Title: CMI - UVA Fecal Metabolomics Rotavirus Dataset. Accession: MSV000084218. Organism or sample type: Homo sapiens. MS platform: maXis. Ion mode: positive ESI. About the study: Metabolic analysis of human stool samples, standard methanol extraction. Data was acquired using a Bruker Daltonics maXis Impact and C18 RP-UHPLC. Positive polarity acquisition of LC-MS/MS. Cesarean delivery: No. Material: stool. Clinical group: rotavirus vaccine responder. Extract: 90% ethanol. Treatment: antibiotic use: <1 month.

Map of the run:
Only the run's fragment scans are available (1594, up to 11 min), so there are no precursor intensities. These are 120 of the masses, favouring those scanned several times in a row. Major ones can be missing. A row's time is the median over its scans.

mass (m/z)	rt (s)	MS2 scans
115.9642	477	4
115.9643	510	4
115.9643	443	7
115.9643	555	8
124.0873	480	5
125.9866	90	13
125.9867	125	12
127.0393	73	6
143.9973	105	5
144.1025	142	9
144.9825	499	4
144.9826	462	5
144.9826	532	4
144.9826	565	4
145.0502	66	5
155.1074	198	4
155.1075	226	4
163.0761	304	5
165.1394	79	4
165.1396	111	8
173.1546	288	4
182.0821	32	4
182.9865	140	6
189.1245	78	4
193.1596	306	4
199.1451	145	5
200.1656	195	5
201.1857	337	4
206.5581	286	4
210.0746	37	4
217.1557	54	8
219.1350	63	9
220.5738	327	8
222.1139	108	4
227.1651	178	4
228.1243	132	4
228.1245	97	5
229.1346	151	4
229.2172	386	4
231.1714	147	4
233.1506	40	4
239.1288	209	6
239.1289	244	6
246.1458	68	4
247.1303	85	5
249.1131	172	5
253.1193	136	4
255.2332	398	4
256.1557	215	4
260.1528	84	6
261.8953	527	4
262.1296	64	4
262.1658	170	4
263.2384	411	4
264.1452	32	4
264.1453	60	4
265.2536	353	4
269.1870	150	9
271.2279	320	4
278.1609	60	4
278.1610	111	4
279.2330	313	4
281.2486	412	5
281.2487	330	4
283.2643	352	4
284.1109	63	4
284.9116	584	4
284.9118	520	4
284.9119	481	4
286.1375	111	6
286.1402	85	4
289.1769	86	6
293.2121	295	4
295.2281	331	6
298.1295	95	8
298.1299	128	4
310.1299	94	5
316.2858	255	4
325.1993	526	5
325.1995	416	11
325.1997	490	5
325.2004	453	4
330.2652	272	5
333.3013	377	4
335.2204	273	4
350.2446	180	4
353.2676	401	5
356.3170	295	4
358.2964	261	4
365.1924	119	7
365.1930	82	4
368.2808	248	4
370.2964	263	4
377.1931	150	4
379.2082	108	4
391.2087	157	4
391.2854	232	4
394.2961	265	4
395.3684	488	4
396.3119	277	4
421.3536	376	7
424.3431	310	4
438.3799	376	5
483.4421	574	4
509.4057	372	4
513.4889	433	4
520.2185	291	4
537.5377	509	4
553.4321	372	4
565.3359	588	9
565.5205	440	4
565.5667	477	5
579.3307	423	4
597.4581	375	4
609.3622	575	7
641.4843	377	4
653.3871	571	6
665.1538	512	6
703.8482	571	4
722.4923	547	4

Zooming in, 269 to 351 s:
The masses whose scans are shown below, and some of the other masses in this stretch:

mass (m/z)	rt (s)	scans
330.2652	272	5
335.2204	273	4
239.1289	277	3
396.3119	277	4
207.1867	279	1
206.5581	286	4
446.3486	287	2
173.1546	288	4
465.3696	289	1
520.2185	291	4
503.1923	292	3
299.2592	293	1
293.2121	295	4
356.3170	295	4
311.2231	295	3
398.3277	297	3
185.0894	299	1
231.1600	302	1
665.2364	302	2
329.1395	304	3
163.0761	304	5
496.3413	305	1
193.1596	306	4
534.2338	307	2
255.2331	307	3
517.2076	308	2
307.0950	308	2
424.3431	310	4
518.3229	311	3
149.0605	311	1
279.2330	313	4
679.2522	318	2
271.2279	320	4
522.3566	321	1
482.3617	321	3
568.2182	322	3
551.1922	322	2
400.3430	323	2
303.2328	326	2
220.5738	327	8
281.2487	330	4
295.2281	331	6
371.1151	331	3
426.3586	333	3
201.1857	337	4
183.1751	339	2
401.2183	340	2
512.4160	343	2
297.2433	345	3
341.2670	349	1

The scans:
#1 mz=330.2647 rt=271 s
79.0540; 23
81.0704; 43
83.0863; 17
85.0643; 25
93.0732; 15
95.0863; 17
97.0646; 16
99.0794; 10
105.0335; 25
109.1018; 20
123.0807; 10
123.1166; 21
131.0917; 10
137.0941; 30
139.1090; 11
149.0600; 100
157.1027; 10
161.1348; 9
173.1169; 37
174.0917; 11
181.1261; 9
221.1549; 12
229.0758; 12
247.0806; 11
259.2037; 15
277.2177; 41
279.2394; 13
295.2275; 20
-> C18H36NO4+; most likely C18H32O4 as [M+NH4]+. No structure assigned.
Annotated peaks: 79.0540 C6H7+ | 81.0704 C6H9+ | 83.0863 C6H11+ | 85.0643 C5H9O+ | 95.0863 C7H11+ | 97.0646 C6H9O+ | 105.0335 C7H5O+ | 109.1018 C8H13+ | 123.0807 C8H11O+ | 123.1166 C9H15+ | 149.0600 C9H9O2+ | 173.1169 C9H17O3+ | 277.2177 C18H29O2+ loss of 2 H2O + NH3 | 295.2275 C18H31O3+ loss of H2O + NH3

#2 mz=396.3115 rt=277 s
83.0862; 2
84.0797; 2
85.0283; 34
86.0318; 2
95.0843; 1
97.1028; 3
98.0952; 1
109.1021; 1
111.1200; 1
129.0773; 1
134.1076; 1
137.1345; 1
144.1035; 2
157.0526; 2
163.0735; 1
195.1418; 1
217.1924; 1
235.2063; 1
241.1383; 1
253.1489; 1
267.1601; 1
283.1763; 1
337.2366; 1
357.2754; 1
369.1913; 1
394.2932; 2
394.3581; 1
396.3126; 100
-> Lipid: CAR 16:2 (C23H41NO4, [M+H]+).
Annotated peaks: 83.0862 C6H11+ | 85.0283 C4H5O2+ | 235.2063 C16H27O+ | 337.2366 C20H33O4+ loss of C3H9N | 396.3126 precursor

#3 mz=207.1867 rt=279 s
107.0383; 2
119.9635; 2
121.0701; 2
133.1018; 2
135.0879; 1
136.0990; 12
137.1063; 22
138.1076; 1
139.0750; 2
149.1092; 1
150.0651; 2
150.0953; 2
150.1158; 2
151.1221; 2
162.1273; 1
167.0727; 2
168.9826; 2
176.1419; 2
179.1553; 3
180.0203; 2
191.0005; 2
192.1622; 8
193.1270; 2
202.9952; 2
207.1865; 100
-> Ion formula probably C13H23N2+.

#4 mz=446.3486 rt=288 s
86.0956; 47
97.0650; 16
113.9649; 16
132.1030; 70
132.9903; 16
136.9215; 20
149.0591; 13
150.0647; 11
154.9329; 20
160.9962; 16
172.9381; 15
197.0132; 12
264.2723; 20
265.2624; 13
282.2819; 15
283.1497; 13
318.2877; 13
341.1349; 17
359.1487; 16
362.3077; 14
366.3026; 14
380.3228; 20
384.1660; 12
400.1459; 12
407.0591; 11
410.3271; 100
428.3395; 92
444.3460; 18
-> Ion formula probably C24H48NO6+.

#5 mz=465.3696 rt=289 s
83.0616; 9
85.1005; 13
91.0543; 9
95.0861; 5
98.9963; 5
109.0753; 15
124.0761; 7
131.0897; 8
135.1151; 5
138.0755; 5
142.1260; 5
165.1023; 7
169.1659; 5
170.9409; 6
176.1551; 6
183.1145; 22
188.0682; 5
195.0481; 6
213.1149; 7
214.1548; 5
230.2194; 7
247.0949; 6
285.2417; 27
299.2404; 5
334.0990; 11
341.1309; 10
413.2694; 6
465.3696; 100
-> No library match. Formula: undetermined. By mass alone: 124.0761 C7H10NO+, 95.0861 C7H11+, 91.0543 C7H7+. Commonly read as 91.0543 (benzyl or tropylium), though other structures fit.

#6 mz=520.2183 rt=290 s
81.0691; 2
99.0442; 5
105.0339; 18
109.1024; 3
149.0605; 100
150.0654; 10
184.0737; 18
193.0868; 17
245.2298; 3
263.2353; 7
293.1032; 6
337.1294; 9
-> C26H34NO10+; most likely C26H30O10 as [M+NH4]+. No structure assigned.
Candidates for C26H30O10 [M+NH4]+, with the chance of each: O=C(CCC(=O)OCCOCCOC(=O)c1ccccc1)OCCOCCOC(=O)c1ccccc1 (in silico), p=0.23 | other, p=0.77
Annotated peaks: 99.0442 C5H7O2+ | 105.0339 C7H5O+ | 149.0605 C9H9O2+ | 193.0868 C11H13O3+ | 293.1032 C15H17O6+ | 337.1294 C17H21O7+

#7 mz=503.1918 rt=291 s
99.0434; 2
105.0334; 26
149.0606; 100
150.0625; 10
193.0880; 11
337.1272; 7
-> Elutes with scan 6, and together they fit one molecule, C26H30O10, as [M+NH4]+ there and [M+H]+ here. The ion is then C26H31O10+.
Candidates for C26H30O10 [M+H]+, with the chance of each: O=C(CCC(=O)OCCOCCOC(=O)c1ccccc1)OCCOCCOC(=O)c1ccccc1 (in silico), p=0.22 | other, p=0.78
Annotated peaks: 105.0334 C7H5O+ | 149.0606 C9H9O2+

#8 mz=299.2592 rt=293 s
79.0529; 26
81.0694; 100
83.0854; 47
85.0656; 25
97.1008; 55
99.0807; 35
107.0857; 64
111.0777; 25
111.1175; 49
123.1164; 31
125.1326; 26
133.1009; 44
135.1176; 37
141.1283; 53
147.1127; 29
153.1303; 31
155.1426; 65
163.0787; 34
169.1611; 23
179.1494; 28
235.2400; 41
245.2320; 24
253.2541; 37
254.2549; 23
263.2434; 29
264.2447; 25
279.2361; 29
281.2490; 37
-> The ion is best explained as C18H35O3+.
Annotated peaks: 81.0694 C6H9+ | 83.0854 C6H11+ | 85.0656 C5H9O+ | 97.1008 C7H13+ | 99.0807 C6H11O+ | 107.0857 C8H11+ | 111.1175 C8H15+ | 123.1164 C9H15+ | 125.1326 C9H17+ | 133.1009 C10H13+ | 135.1176 C10H15+ | 141.1283 C9H17O+ | 155.1426 C10H19O+ | 253.2541 C17H33O+ loss of CH2O2 | 281.2490 C18H33O2+ loss of H2O

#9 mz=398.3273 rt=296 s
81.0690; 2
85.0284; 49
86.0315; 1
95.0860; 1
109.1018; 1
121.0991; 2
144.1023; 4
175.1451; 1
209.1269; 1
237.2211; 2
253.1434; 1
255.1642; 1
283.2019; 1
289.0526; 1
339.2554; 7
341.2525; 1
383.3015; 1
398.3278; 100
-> [M+H]+ of CAR 16:1, C23H43NO4 (rule-based lipid annotation).
Annotated peaks: 85.0284 C4H5O2+ | 144.1023 C7H14NO2+ | 237.2211 C16H29O+ | 339.2554 C20H35O4+ loss of C3H9N | 398.3278 precursor

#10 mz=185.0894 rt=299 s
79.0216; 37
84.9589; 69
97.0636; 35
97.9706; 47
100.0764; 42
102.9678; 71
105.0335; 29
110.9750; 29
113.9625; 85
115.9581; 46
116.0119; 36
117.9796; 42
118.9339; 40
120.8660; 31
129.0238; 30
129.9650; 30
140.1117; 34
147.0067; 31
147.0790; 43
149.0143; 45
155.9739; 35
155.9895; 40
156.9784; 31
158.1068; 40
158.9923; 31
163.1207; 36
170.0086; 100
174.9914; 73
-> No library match. Formula: undetermined. By mass alone: 100.0764 C5H10NO+.

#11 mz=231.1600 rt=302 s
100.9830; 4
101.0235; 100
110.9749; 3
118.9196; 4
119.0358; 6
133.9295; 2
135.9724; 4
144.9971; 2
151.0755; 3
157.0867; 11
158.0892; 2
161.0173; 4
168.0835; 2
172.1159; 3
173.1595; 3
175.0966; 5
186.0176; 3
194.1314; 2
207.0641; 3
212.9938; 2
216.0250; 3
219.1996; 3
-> C12H23O4+; most likely C12H22O4 as [M+H]+. No structure assigned. This scan alone may not settle the call.
Candidates for C12H22O4 [M+H]+, with the chance of each: Dibutyl succinate, CCCCOC(=O)CCC(=O)OCCCC, p=0.19 | Di-tert-butyl succinate, CC(C)(C)OC(=O)CCC(=O)OC(C)(C)C, p=0.03 | other, p=0.78
Annotated peaks: 101.0235 C4H5O3+ | 157.0867 C8H13O3+ loss of C4H10O | 175.0966 C8H15O4+ loss of C4H8

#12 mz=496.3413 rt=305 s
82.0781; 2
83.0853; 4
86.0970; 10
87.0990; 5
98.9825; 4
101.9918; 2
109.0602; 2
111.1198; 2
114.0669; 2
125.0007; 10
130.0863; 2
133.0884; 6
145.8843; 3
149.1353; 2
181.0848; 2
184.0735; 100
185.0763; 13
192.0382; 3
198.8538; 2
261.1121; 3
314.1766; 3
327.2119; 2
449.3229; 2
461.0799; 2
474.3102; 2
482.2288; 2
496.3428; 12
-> The ion is C24H51NO7P+.
Annotated peaks: 86.0970 C5H12N+ | 125.0007 C2H6O4P+ | 184.0735 C5H15NO4P+ | 496.3428 precursor

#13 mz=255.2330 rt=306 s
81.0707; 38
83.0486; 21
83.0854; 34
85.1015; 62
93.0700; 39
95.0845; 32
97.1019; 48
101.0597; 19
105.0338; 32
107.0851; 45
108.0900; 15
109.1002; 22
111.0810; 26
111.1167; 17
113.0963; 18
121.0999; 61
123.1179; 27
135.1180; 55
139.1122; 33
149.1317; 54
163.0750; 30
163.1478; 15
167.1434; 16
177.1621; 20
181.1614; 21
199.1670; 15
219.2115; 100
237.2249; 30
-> The ion is C16H31O2+.
Annotated peaks: 81.0707 C6H9+ | 83.0486 C5H7O+ | 83.0854 C6H11+ | 85.1015 C6H13+ | 93.0700 C7H9+ | 97.1019 C7H13+ | 101.0597 C5H9O2+ | 107.0851 C8H11+ | 111.0810 C7H11O+ | 111.1167 C8H15+ | 113.0963 C7H13O+ | 123.1179 C9H15+ | 135.1180 C10H15+ | 139.1122 C9H15O+ | 167.1434 C11H19O+ loss of C5H12O | 219.2115 C16H27+ loss of 2 H2O

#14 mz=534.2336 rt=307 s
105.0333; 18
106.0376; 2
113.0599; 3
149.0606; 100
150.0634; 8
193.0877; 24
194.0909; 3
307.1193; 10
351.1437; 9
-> C27H36NO10+; most likely C27H32O10 as [M+NH4]+. No structure assigned.
Candidates for C27H32O10 [M+NH4]+, with the chance of each: O=C(CCCC(=O)OCCOCCOC(=O)c1ccccc1)OCCOCCOC(=O)c1ccccc1 (in silico), p=0.20 | other, p=0.80
Annotated peaks: 105.0333 C7H5O+ | 149.0606 C9H9O2+ | 307.1193 C16H19O6+ | 351.1437 C18H23O7+

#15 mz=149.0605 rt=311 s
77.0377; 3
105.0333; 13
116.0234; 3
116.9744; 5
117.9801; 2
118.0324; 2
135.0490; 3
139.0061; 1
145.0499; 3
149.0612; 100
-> [M+H]+ of C9H8O2; best candidate, uncertain: Cinnamic acid, O=C(O)C=Cc1ccccc1.

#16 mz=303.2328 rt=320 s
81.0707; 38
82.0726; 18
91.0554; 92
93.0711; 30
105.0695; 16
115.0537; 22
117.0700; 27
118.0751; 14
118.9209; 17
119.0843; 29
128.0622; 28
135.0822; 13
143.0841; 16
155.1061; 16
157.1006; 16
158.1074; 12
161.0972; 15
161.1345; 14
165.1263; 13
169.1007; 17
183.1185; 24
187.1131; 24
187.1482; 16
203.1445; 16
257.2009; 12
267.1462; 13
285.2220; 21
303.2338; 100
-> The ion is C20H31O2+.

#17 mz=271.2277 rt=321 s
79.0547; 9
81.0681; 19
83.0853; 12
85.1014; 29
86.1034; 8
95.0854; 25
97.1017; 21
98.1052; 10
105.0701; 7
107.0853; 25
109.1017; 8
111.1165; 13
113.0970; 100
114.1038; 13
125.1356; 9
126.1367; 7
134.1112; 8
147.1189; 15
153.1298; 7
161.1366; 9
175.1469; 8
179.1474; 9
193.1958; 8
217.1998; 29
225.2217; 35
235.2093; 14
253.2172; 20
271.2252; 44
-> The ion is C16H31O3+.
Annotated peaks: 79.0547 C6H7+ | 83.0853 C6H11+ | 85.1014 C6H13+ | 95.0854 C7H11+ | 97.1017 C7H13+ | 105.0701 C8H9+ | 107.0853 C8H11+ | 109.1017 C8H13+ | 111.1165 C8H15+ | 113.0970 C7H13O+ | 193.1958 C14H25+ loss of C2H6O3 | 225.2217 C15H29O+ loss of CH2O2 | 253.2172 C16H29O2+ loss of H2O | 271.2252 precursor

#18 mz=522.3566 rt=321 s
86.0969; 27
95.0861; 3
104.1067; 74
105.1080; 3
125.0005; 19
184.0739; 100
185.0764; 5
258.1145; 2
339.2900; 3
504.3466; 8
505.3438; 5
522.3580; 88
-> lysophosphatidylcholine; LPC 18:1; C26H52NO7P; [M+H]+.
Annotated peaks: 86.0969 C5H12N+ | 104.1067 C5H14NO+ | 125.0005 C2H6O4P+ | 184.0739 C5H15NO4P+ | 504.3466 C26H51NO6P+ loss of H2O | 522.3580 precursor

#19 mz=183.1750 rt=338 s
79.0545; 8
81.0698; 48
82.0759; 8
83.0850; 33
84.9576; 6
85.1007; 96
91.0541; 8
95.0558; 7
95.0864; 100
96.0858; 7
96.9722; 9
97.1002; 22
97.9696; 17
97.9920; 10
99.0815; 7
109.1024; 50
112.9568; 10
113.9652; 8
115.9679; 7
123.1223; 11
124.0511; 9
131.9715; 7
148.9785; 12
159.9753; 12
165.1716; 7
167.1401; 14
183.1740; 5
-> Tentatively Dodecanoic acid, CCCCCCCCCCCC(=O)O or a related isomer (C12H24O2, [M+H-H2O]+). This scan alone may not settle the call.
Annotated peaks: 79.0545 C6H7+ | 81.0698 C6H9+ | 83.0850 C6H11+ | 85.1007 C6H13+ loss of C6H10O | 95.0864 C7H11+ loss of C5H12O | 99.0815 C6H11O+ loss of C6H12 | 109.1024 C8H13+ loss of C4H10O | 183.1740 precursor

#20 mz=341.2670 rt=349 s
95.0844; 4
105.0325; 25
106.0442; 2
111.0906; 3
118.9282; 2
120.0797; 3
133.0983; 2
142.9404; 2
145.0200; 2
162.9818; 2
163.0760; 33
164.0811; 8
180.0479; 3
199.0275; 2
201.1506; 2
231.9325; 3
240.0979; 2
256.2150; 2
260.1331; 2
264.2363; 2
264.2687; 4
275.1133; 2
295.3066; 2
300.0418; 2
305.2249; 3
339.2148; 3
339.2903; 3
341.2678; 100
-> Ion formula probably C18H38NaO4+. Another ion of the same compound would help confirm this.

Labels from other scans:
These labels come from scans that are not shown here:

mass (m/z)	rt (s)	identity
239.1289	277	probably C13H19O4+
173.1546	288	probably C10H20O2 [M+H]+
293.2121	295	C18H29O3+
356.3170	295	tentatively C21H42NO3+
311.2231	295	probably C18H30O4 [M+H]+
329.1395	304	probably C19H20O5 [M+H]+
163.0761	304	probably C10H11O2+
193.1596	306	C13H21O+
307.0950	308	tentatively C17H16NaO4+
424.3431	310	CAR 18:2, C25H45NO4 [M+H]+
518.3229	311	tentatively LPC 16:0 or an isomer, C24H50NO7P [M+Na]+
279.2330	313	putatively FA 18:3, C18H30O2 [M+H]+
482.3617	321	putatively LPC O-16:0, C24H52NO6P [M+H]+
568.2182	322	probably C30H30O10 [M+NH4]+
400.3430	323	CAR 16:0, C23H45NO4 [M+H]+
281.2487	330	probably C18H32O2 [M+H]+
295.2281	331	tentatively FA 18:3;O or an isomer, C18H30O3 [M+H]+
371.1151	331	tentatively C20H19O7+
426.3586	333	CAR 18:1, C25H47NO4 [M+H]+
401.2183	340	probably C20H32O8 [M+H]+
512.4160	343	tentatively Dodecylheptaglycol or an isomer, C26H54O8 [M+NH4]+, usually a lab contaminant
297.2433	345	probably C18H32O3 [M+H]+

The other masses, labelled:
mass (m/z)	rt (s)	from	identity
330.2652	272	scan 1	probably C18H32O4 [M+NH4]+
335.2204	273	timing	probably [M+Na]+ of the molecule that gives 330.2652 (C18H32O4)
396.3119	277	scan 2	CAR 16:2, C23H41NO4 [M+H]+
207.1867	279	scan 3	tentatively C13H23N2+
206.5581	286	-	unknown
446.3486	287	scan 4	tentatively C24H48NO6+
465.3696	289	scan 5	unknown
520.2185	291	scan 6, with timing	probably [M+NH4]+ of the molecule that gives 503.1923 (C26H30O10)
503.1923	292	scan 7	probably C26H30O10 [M+H]+
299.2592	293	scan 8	C18H35O3+
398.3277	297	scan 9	CAR 16:1, C23H43NO4 [M+H]+
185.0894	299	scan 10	unknown
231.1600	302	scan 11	probably C12H22O4 [M+H]+
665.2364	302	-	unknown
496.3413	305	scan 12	C24H51NO7P+
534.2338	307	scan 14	probably C27H32O10 [M+NH4]+
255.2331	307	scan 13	C16H31O2+
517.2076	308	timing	probably [M+H]+ of the molecule that gives 534.2338 (C27H32O10)
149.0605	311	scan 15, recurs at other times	tentatively Cinnamic acid, C9H8O2 [M+H]+ (perhaps background, or a peak's tail)
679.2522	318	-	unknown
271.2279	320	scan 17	C16H31O3+
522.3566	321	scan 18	LPC 18:1, C26H52NO7P [M+H]+
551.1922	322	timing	probably [M+H]+ of the molecule that gives 568.2182 (C30H30O10)
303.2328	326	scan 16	probably C20H31O2+
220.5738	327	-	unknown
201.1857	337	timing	probably [M+H]+ of the molecule that gives 183.1751 (tentatively Dodecanoic acid or an isomer)
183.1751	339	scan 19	tentatively Dodecanoic acid or an isomer, C12H24O2 [M+H-H2O]+
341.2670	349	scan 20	tentatively C18H38NaO4+

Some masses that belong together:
- At 272 s, 2 masses probably come from one molecule, C18H32O4: 330.2652 [M+NH4]+ and 335.2204 [M+Na]+.
- At 292 s, 2 masses probably come from one molecule, C26H30O10: 503.1923 [M+H]+ and 520.2185 [M+NH4]+.
- At 307 s, 2 masses probably come from one molecule, C27H32O10: 534.2338 [M+NH4]+ and 517.2076 [M+H]+.
- At 322 s, 2 masses probably come from one molecule, C30H30O10: 568.2182 [M+NH4]+ and 551.1922 [M+H]+.
- At 339 s, 2 masses probably come from one molecule, tentatively Dodecanoic acid or an isomer (C12H24O2): 183.1751 [M+H-H2O]+ and 201.1857 [M+H]+.